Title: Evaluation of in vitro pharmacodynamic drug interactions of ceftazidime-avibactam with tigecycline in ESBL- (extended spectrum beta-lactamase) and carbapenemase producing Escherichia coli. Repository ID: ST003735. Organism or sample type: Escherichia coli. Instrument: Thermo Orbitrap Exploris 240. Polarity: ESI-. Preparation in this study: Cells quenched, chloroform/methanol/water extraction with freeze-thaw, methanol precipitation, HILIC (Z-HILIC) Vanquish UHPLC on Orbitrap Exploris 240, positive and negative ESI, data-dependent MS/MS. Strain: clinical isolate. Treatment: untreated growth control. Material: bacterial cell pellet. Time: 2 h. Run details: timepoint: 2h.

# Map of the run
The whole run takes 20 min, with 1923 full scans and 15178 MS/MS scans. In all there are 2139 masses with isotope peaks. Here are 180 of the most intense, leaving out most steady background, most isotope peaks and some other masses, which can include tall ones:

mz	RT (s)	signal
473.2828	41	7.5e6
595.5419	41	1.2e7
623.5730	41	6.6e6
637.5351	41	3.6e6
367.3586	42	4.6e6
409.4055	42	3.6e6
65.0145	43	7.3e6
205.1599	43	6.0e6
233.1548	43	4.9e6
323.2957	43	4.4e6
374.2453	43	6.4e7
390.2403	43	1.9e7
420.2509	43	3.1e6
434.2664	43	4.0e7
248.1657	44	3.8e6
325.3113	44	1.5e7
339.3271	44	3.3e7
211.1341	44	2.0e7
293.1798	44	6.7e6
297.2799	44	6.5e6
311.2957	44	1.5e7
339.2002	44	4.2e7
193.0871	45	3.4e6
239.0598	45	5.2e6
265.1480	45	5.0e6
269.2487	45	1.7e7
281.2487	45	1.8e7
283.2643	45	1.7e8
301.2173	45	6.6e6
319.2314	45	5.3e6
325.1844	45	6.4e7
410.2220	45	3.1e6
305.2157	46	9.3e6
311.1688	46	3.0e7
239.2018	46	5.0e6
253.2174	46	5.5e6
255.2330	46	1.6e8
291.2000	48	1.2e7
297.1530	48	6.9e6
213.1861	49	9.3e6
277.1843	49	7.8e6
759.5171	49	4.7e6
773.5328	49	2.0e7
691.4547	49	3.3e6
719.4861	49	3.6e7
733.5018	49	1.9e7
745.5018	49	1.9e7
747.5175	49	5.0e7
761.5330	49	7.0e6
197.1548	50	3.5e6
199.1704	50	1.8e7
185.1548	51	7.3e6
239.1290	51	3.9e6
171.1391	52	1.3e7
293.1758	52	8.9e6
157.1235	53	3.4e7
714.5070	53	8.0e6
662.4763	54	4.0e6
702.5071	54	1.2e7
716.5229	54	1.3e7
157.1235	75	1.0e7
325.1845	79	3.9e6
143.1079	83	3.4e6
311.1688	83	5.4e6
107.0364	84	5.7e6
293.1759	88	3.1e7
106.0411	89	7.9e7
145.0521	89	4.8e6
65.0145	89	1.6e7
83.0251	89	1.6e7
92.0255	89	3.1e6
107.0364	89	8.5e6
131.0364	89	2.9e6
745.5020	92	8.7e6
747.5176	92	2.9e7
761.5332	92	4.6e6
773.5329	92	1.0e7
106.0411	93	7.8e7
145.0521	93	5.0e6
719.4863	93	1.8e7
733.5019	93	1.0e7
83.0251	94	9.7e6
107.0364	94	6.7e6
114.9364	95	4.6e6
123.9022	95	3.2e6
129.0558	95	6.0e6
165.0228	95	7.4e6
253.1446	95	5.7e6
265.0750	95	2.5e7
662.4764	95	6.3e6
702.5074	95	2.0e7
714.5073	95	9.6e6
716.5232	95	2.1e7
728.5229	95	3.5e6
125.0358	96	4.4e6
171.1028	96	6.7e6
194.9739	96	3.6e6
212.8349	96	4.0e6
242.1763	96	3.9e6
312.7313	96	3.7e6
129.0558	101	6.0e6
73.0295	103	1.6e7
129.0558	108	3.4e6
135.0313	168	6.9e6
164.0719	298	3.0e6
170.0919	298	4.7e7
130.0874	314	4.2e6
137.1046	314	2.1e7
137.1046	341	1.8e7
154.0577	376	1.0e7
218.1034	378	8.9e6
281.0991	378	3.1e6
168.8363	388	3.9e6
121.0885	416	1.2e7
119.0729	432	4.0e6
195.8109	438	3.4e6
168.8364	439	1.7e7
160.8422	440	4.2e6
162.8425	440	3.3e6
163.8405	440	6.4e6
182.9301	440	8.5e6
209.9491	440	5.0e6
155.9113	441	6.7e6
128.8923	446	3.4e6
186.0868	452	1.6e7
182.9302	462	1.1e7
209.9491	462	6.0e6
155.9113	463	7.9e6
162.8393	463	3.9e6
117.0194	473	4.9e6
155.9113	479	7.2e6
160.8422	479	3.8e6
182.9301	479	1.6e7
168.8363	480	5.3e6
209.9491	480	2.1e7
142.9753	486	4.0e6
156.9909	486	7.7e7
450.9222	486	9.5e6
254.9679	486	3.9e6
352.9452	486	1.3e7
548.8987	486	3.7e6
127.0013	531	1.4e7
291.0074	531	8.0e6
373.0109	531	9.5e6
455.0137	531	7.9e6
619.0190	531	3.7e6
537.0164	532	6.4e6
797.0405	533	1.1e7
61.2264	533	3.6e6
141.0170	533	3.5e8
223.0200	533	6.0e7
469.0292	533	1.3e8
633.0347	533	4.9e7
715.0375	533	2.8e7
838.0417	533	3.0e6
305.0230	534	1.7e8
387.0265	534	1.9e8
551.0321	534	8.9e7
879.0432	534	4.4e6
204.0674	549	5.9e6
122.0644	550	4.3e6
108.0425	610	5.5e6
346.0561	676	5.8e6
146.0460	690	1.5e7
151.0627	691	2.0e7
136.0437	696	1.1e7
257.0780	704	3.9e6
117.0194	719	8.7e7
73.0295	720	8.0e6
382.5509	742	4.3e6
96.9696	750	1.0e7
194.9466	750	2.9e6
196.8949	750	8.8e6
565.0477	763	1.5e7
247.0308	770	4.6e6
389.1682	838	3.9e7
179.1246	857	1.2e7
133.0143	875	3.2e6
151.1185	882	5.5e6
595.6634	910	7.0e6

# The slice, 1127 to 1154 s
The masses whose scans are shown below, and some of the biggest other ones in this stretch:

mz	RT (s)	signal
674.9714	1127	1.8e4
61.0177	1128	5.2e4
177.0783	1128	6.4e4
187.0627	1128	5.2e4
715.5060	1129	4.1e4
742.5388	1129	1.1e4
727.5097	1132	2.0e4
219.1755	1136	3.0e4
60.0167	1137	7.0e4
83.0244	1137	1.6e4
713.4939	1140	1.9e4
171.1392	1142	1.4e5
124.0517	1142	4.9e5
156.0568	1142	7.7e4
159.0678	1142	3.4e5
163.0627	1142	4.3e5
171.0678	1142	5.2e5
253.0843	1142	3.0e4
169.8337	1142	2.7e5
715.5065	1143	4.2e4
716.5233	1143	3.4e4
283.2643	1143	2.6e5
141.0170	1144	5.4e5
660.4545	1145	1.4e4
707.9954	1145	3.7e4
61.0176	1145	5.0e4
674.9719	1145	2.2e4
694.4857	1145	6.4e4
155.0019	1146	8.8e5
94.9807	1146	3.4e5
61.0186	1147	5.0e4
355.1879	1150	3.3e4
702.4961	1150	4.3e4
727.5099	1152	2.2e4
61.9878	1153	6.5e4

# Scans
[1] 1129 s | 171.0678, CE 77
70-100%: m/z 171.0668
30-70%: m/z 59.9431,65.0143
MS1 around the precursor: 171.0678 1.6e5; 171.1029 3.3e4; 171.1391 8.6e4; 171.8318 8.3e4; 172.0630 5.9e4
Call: C9H7N4-; most likely C9H8N4 as [M-H]-. No structure assigned. A better scan would help confirm this.
Ranked candidates for C9H8N4 [M-H]-:
2-[5-(1H-pyrrol-2-yl)-1H-imidazol-2-yl]acetonitrile, N#CCc1ncc(-c2ccc[nH]2)[nH]1: 12%
C=C1CC(C)=NC(C#N)=C(C#N)N1: 4%
other: 84%
Fragment ions:
171.0668 C9H7N4- precursor
65.0143 C3HN2- (loss of C6H6N2)

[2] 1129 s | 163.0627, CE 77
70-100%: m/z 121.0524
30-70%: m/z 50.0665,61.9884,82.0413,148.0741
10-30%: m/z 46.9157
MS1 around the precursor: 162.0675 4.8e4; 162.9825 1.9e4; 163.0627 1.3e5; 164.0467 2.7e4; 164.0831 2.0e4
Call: Ion formula C7H7N4O-; adduct and structure open. A better scan would help confirm this.
Fragment ions:
121.0524 C5H5N4- (loss of C2H2O)
82.0413 C3H4N3- (loss of C4H3NO)

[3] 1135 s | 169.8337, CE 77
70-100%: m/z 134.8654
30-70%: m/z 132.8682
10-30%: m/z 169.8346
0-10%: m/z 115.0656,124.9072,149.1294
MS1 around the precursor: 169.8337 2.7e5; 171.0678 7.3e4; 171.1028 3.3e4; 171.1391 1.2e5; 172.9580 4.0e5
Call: Reads as inorganic or metal-containing ion.

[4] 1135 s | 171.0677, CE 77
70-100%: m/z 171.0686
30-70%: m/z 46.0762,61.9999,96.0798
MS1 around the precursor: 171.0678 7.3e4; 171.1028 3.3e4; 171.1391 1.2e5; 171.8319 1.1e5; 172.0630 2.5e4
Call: Ion formula probably C9H7N4-. A better scan would help confirm this. The spectrum may be mixed.

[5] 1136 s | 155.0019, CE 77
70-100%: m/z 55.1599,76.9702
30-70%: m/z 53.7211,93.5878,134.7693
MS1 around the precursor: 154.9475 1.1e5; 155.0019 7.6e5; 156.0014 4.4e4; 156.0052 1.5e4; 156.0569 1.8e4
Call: Ion formula probably C3H7O5S-. A better scan would help confirm this.

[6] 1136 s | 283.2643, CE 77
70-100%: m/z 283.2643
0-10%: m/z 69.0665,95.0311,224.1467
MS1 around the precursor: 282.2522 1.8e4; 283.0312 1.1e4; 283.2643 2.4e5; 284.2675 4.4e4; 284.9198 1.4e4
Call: Ion formula C18H35O2-; adduct and structure open.

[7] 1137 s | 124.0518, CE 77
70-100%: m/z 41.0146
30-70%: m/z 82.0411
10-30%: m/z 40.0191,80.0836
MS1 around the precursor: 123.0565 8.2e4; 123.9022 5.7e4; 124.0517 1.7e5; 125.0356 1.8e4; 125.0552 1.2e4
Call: C5H6N3O-; most likely C5H7N3O as [M-H]-. No structure assigned.
Fragment ions:
82.0411 C3H4N3- (loss of C2H2O)
40.0191 C2H2N- (loss of C3H4N2O)

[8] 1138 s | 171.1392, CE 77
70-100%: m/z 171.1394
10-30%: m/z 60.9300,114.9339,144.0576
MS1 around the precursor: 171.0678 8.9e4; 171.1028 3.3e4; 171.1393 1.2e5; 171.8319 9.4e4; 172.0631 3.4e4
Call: Ion formula C10H19O2-; adduct and structure open. The spectrum may be mixed.

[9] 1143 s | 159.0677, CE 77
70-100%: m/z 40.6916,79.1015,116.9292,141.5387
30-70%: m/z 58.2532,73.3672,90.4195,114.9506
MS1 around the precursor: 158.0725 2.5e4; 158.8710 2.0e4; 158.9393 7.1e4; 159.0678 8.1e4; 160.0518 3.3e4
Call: Ion formula probably C8H7N4-. Some main peaks are unassigned, so the spectrum may be mixed. The spectrum may be mixed.

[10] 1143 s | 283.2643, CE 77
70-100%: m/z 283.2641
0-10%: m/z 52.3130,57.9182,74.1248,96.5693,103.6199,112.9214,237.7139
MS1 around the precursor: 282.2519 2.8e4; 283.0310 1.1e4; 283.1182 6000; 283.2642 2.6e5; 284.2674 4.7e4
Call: Ion formula C18H35O2-; adduct and structure open. A better scan would help confirm this.

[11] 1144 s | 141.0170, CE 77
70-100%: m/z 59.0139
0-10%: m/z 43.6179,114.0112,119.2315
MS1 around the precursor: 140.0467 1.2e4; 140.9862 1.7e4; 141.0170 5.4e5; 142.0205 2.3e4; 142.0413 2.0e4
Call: Ion formula probably C4H6NaO4-. Another ion of the same compound would help confirm this.
Fragment ions:
59.0139 C2H3O2- (loss of C2H3NaO2)

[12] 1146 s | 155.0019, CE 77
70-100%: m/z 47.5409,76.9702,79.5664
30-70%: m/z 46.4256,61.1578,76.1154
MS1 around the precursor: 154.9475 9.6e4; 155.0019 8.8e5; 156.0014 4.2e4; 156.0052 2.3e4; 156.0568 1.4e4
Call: Ion formula C3H7O5S-; adduct and structure open. A better scan would help confirm this.

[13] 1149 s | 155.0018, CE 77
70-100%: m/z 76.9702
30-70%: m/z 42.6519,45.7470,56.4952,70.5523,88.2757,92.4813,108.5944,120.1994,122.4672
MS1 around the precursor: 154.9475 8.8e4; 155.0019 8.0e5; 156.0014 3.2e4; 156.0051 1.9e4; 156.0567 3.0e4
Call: Ion formula C3H7O5S-; adduct and structure open. A better scan would help confirm this.

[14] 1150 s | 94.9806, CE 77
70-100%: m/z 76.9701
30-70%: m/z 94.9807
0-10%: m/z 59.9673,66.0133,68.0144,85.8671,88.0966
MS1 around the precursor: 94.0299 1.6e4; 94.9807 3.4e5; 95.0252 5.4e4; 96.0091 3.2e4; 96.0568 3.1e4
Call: Reads as inorganic or metal-containing ion.

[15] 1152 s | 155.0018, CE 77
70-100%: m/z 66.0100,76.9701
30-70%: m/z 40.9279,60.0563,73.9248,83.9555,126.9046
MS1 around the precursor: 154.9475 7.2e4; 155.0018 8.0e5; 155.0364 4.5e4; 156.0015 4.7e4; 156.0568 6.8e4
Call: Ion formula probably C3H7O5S-. A better scan would help confirm this.

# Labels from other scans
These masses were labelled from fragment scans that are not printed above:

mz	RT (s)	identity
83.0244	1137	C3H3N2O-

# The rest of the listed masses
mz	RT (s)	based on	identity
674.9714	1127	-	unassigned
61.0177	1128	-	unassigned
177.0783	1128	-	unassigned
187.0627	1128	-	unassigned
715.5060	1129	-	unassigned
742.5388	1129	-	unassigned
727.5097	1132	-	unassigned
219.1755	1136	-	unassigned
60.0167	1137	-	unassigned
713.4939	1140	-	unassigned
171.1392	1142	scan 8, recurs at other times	probably C10H19O2- (the spectrum may be mixed) (perhaps background, or a peak's tail)
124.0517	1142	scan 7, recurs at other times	probably C5H7N3O [M-H]- (perhaps background, or a peak's tail)
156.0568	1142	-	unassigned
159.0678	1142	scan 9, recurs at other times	tentatively C8H7N4- (the spectrum may be mixed) (perhaps background, or a peak's tail)
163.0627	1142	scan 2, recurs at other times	probably C7H7N4O- (perhaps background, or a peak's tail)
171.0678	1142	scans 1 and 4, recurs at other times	probably C9H8N4 [M-H]- (perhaps background, or a peak's tail)
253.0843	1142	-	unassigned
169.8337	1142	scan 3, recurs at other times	probably an inorganic or metal-containing ion (perhaps background, or a peak's tail)
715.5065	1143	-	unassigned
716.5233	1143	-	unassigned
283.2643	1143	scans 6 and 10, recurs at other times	probably C18H35O2- (perhaps background, or a peak's tail)
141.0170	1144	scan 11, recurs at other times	tentatively C4H6NaO4- (perhaps background, or a peak's tail)
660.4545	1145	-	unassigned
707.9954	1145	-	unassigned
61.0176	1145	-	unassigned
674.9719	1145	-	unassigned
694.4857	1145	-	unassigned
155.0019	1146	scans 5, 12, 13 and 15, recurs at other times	tentatively C3H7O5S- (perhaps background, or a peak's tail)
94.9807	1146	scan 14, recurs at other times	probably an inorganic or metal-containing ion (perhaps background, or a peak's tail)
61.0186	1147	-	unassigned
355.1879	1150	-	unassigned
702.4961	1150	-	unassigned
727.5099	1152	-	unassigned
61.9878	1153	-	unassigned